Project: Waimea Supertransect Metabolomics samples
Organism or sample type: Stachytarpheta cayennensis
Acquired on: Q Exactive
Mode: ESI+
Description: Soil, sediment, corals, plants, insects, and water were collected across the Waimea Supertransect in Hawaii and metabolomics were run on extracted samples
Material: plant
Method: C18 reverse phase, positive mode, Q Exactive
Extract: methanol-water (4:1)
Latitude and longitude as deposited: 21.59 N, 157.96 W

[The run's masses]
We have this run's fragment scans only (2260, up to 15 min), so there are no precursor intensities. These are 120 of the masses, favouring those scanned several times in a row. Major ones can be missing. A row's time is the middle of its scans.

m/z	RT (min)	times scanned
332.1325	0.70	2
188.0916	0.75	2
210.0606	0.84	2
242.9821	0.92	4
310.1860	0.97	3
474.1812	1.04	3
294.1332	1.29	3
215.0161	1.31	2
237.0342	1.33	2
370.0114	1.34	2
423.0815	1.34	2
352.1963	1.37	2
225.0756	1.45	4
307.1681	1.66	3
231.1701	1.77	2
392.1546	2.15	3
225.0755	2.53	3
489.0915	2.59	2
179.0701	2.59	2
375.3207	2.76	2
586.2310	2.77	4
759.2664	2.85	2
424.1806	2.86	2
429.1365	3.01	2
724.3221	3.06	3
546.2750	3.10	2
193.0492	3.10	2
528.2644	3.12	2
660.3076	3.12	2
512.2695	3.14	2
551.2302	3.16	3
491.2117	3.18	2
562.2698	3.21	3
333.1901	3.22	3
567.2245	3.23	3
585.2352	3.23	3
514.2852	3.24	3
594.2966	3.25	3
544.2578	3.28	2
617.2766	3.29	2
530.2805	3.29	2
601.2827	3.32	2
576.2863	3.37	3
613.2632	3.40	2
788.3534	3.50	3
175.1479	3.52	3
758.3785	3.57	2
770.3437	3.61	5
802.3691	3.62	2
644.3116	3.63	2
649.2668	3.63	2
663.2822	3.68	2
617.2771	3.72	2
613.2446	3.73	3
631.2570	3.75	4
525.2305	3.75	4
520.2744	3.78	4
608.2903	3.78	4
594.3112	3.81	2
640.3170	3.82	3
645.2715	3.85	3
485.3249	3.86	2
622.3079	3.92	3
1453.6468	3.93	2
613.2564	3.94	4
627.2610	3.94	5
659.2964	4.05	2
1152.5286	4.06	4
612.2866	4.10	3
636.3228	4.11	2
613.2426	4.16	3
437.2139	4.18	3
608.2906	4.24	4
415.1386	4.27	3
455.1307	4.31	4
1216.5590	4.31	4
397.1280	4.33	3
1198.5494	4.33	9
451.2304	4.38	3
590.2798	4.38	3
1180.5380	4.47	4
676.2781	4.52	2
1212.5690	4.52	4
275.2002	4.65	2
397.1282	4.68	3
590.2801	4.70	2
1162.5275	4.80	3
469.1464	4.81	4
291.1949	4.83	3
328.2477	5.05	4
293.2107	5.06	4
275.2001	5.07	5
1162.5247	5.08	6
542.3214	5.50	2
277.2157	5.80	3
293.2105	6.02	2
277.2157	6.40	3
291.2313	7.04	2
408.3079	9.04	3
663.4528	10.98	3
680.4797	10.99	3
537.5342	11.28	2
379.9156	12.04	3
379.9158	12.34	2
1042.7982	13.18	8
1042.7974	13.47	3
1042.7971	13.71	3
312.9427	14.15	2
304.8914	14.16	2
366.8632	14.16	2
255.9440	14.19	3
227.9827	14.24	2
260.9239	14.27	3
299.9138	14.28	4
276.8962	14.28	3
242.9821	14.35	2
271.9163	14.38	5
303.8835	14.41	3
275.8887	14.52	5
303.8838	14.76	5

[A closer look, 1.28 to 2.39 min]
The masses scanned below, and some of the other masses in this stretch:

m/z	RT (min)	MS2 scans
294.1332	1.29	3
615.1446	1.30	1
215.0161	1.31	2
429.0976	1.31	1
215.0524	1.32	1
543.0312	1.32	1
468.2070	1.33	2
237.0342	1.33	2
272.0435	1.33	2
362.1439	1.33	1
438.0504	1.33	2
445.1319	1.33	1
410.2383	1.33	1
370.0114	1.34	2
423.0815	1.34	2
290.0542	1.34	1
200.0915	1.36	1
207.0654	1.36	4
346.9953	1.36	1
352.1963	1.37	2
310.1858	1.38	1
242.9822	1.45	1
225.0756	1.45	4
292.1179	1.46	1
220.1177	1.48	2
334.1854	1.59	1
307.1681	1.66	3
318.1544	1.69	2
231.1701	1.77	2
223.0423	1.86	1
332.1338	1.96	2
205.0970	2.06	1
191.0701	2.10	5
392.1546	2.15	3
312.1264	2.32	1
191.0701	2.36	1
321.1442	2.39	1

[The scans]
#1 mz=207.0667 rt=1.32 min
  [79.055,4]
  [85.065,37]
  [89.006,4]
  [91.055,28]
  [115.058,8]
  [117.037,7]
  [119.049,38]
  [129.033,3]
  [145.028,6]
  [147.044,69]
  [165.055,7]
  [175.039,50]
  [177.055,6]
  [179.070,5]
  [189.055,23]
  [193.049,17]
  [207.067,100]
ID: By mass alone: 91.055 C7H7+, 85.065 C5H9O+, 79.055 C6H7+. Commonly read as 91.055 (benzyl or tropylium), though other structures fit. No formula scored well. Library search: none.

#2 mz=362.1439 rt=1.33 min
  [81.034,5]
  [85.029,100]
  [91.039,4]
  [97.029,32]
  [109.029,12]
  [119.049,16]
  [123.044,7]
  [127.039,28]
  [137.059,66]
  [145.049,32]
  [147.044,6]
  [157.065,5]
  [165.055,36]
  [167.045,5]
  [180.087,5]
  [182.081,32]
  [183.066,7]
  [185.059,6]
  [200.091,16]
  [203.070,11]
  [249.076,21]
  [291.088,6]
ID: Ion formula C15H24NO9+; adduct and structure open. Confidence 1.00.
Peak assignments: 249.076 C13H13O5+; 203.070 C12H11O3+; 200.091 C9H14NO4+ (loss of C6H10O5); 183.066 C9H11O4+ (loss of C6H13NO5); 182.081 C9H12NO3+ (loss of C6H12O6); 180.087 C6H14NO5+ (loss of C9H10O4); 165.055 C9H9O3+ (loss of C6H15NO6); 157.065 C11H9O+; 147.044 C9H7O2+; 145.049 C6H9O4+; 137.059 C8H9O2+; 127.039 C6H7O3+; 123.044 C7H7O2+; 119.049 C8H7O+; 109.029 C6H5O2+; 97.029 C5H5O2+; 91.039 C3H7O3+; 85.029 C4H5O2+; 81.034 C5H5O+

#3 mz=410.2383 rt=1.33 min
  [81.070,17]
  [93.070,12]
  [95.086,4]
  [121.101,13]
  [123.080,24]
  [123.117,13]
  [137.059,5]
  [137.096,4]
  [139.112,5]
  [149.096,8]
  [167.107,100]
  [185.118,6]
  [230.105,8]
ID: Tentative formulas, best first: C18H36NO9+, score 0.77. The first would be C18H32O9 as [M+NH4]+. Assuming C18H36NO9+: assigned ions: 185.118 C10H17O3+, 167.107 C10H15O2+, 149.096 C10H13O+, 139.112 C9H15O+, 137.096 C9H13O+, 137.059 C8H9O2+, 123.117 C9H15+, 123.080 C8H11O+, 121.101 C9H13+, 95.086 C7H11+, 93.070 C7H9+, 81.070 C6H9+. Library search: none.

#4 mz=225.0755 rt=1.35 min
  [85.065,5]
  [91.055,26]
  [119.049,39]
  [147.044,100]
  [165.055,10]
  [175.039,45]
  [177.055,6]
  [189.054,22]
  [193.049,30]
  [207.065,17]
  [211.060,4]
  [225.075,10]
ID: Ion formula C11H13O5+; adduct and structure open. Confidence 1.00. Class: Prenol lipids.
Peak assignments: 225.075 C11H13O5+ precursor; 211.060 C10H11O5+ (loss of CH2); 207.065 C11H11O4+ (loss of H2O); 193.049 C10H9O4+ (loss of CH4O); 189.054 C11H9O3+ (loss of 2 H2O); 177.055 C10H9O3+ (loss of CH4O2); 175.039 C10H7O3+; 165.055 C9H9O3+ (loss of C2H4O2); 147.044 C9H7O2+ (loss of C2H6O3); 119.049 C8H7O+ (loss of C3H6O4); 91.055 C7H7+ (loss of C4H6O5); 85.065 C5H9O+ (loss of C6H4O4)

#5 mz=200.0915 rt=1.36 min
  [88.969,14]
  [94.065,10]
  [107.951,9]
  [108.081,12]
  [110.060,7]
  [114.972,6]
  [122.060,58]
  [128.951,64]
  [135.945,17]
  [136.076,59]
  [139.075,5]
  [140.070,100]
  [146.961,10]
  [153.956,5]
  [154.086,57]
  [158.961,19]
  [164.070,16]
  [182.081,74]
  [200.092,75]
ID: Ion formula C9H14NO4+; adduct and structure open. Confidence 0.99.
Peak assignments: 200.092 C9H14NO4+ precursor; 182.081 C9H12NO3+ (loss of H2O); 164.070 C9H10NO2+ (loss of 2 H2O); 154.086 C8H12NO2+ (loss of CH2O2); 140.070 C7H10NO2+ (loss of C2H4O2); 139.075 C8H11O2+ (loss of CH3NO2); 136.076 C8H10NO+ (loss of CH2O2 + H2O); 122.060 C7H8NO+ (loss of C2H6O3); 110.060 C6H8NO+ (loss of C3H6O3); 108.081 C7H10N+ (loss of C2H4O4); 94.065 C6H8N+ (loss of C3H6O4)

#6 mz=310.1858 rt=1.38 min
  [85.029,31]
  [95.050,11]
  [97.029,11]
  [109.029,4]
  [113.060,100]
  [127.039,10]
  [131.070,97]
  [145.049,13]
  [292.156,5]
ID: Best formula C13H24O7 as [M+NH4]+; not identified further.
Peak assignments: 145.049 C6H9O4+; 131.070 C6H11O3+ (loss of C7H17NO4); 127.039 C6H7O3+; 113.060 C6H9O2+; 109.029 C6H5O2+; 97.029 C5H5O2+; 95.050 C6H7O+; 85.029 C4H5O2+

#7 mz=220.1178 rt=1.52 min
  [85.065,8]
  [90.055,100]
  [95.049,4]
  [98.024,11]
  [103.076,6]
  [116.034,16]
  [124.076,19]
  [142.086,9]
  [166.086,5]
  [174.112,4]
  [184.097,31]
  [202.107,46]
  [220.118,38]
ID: Level 2: pantothenic acid | C9H17NO5 | [M+H]+ | CC(C)(CO)C(O)C(=O)NCCC(=O)O Regioisomers cannot be ruled out by MS2.
Peak assignments: 220.118 C9H18NO5+ precursor; 202.107 C9H16NO4+ (loss of H2O); 184.097 C9H14NO3+ (loss of 2 H2O); 174.112 C8H16NO3+ (loss of CH2O2); 166.086 C9H12NO2+ (loss of 3 H2O); 142.086 C7H12NO2+ (loss of C2H6O3); 124.076 C7H10NO+; 116.034 C4H6NO3+ (piece *C(=O)NCCC(=O)O); 103.076 C5H11O2+ (piece *C(O)C(C)(C)CO); 98.024 C4H4NO2+; 95.049 C6H7O+; 90.055 C3H8NO2+ (loss of C6H10O3); 85.065 C5H9O+ (loss of C4H9NO4)

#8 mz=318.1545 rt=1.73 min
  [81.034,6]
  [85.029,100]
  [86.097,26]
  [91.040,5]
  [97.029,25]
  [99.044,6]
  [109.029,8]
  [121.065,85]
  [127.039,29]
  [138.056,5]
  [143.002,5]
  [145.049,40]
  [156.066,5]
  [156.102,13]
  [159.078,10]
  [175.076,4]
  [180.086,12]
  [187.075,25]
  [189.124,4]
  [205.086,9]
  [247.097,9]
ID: Ion formula C14H24NO7+; adduct and structure open. Confidence 1.00.
Peak assignments: 247.097 C14H15O4+; 205.086 C12H13O3+; 187.075 C12H11O2+; 180.086 C6H14NO5+ (loss of C8H10O2); 175.076 C11H11O2+; 156.102 C8H14NO2+ (loss of C6H10O5); 156.066 C7H10NO3+ (loss of C7H14O4); 145.049 C6H9O4+ (loss of C8H15NO3); 127.039 C6H7O3+ (loss of C8H17NO4); 121.065 C8H9O+ (loss of C6H15NO6); 109.029 C6H5O2+; 99.044 C5H7O2+; 97.029 C5H5O2+; 91.040 C3H7O3+; 85.029 C4H5O2+; 81.034 C5H5O+

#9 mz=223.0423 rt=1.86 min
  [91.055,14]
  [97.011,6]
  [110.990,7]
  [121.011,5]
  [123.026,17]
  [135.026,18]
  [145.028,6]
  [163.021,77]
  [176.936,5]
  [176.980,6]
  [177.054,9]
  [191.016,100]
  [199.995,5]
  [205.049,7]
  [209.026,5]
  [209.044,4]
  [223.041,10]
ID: Ion formula C11H11O3S+; adduct and structure open. Confidence 1.00.
Peak assignments: 223.041 C11H11O3S+ precursor; 209.026 C10H9O3S+ (loss of CH2); 191.016 C10H7O2S+ (loss of CH4O); 177.054 C10H9O3+ (loss of CH2S); 163.021 C9H7OS+ (loss of C2H4O2); 145.028 C9H5O2+ (loss of C2H6OS); 135.026 C8H7S+ (loss of C3H4O3); 123.026 C7H7S+ (loss of C4H4O3); 121.011 C7H5S+ (loss of C4H6O3); 110.990 C5H3OS+ (loss of C6H8O2); 97.011 C5H5S+ (loss of C6H6O3); 91.055 C7H7+ (loss of C4H4O3S)

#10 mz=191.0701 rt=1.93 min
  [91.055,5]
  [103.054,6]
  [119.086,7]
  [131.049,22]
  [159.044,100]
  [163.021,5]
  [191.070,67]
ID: Level 3: related to the [M+H-H2O]+ ion of Sinapyl alcohol, COc1cc(C=CCO)cc(OC)c1O, with -H2 (-2.0157 Da). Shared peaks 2, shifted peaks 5. That gives C11H11O3+. The scaffold is a hypothesis.
Peak assignments: 191.070 C11H11O3+ precursor; 159.044 C10H7O2+ (loss of CH4O); 131.049 C9H7O+ (loss of C2H4O2); 119.086 C9H11+ (loss of C2O3); 103.054 C8H7+ (loss of C3H4O3); 91.055 C7H7+ (loss of C4H4O3)

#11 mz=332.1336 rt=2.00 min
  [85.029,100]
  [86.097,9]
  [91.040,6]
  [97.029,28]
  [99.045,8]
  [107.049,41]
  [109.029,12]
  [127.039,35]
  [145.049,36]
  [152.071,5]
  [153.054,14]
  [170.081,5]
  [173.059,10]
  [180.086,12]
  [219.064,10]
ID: Ion formula C14H22NO8+; adduct and structure open. Confidence 1.00.
Peak assignments: 219.064 C12H11O4+; 180.086 C6H14NO5+ (loss of C8H8O3); 173.059 C11H9O2+; 170.081 C8H12NO3+ (loss of C6H10O5); 153.054 C8H9O3+ (loss of C6H13NO5); 152.071 C8H10NO2+ (loss of C6H12O6); 145.049 C6H9O4+ (loss of C8H13NO4); 127.039 C6H7O3+; 109.029 C6H5O2+; 107.049 C7H7O+; 99.045 C5H7O2+; 97.029 C5H5O2+; 91.040 C3H7O3+; 85.029 C4H5O2+

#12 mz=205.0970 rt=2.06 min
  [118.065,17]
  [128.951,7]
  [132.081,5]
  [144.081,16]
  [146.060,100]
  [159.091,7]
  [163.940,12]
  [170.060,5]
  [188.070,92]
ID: Level 2: Tryptophan | C11H12N2O2 | [M+H]+ | NC(Cc1c[nH]c2ccccc12)C(=O)O Alternative with the same formula: O=C(O)CNCc1c[nH]c2ccccc12.
Peak assignments: 188.070 C11H10NO2+ (loss of NH3); 170.060 C11H8NO+ (loss of H2O + NH3); 159.091 C10H11N2+ (loss of CH2O2); 146.060 C9H8NO+ (loss of C2H5NO); 144.081 C10H10N+ (loss of CH3NO2); 132.081 C9H10N+ (loss of C2H3NO2); 118.065 C8H8N+ (loss of C3H5NO2)

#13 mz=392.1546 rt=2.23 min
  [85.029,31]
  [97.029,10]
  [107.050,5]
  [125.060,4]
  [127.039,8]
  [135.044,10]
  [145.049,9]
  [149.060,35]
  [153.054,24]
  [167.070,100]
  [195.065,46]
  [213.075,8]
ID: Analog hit: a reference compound | COc1c(CCC(=O)O)cccc1OC1OC(CO)C(O)C(O)C1O | [M+NH4]+ | delta +15.9949 | +O. 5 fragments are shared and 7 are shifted. Likely C16H22O10, observed as [M+NH4]+. The link is tentative.
Peak assignments: 213.075 C10H13O5+ (loss of C6H13NO5); 195.065 C10H11O4+ (loss of C6H15NO6); 167.070 C9H11O3+; 153.054 C8H9O3+; 149.060 C9H9O2+; 145.049 C6H9O4+; 135.044 C8H7O2+; 127.039 C6H7O3+; 125.060 C7H9O2+; 107.050 C7H7O+; 97.029 C5H5O2+; 85.029 C4H5O2+

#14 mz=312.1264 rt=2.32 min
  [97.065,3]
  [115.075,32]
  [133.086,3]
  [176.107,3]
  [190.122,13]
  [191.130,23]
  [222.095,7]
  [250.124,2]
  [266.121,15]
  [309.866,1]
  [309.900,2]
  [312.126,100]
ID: C15H22NO4S+ fits the precursor's mass; [M+H]+ of C15H21NO4S. Structure not assigned.
Peak assignments: 312.126 C15H22NO4S+ precursor; 266.121 C14H20NO2S+ (loss of CH2O2); 222.095 C12H16NOS+ (loss of C3H6O3); 191.130 C12H17NO+•; 190.122 C12H16NO+ (loss of C3H6O3S); 176.107 C11H14NO+ (loss of C4H8O3S); 115.075 C6H11O2+ (loss of C9H11NO2S); 97.065 C6H9O+

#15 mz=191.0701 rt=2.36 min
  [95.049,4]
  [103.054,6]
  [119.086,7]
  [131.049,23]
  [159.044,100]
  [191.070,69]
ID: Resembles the [M+H-H2O]+ spectrum of Sinapyl alcohol (COc1cc(C=CCO)cc(OC)c1O, m/z 193.0859); the precursor differs by -H2. (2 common, 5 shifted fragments) That gives C11H11O3+. The scaffold is a hypothesis.
Peak assignments: 191.070 C11H11O3+ precursor; 159.044 C10H7O2+ (loss of CH4O); 131.049 C9H7O+ (loss of C2H4O2); 119.086 C9H11+ (loss of C2O3); 103.054 C8H7+ (loss of C3H4O3); 95.049 C6H7O+ (loss of C5H4O2)

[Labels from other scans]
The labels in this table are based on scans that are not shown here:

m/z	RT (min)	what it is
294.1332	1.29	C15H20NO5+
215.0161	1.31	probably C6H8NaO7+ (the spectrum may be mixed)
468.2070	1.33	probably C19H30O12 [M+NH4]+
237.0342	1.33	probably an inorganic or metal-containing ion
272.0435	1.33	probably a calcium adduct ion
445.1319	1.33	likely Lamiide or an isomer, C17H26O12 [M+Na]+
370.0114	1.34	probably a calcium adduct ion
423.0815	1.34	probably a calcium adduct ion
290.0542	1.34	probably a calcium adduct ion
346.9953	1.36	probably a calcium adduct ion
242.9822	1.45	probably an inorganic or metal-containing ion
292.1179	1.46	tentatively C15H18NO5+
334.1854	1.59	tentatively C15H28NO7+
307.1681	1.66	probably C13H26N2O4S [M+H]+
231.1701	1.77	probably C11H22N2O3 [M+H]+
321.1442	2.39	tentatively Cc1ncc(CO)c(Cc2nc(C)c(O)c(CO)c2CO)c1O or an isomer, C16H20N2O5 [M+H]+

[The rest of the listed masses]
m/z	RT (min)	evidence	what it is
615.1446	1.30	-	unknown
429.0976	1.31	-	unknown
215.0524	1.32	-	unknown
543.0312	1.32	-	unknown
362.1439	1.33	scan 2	C15H24NO9+
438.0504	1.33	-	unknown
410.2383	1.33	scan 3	unknown
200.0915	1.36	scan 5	C9H14NO4+
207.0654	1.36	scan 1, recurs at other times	unknown (perhaps background, or a peak's tail)
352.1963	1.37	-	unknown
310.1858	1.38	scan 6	probably C13H24O7 [M+NH4]+
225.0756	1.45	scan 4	C11H13O5+
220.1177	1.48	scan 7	putatively pantothenic acid, C9H17NO5 [M+H]+
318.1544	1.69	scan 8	C14H24NO7+
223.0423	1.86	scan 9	C11H11O3S+
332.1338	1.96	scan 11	C14H22NO8+
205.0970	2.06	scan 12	putatively Tryptophan or an isomer, C11H12N2O2 [M+H]+
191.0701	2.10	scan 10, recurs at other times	C11H11O3+ (perhaps background, or a peak's tail)
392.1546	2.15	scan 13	probably C16H22O10 [M+NH4]+
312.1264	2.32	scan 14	probably C15H21NO4S [M+H]+
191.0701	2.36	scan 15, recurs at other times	C11H11O3+ (perhaps background, or a peak's tail)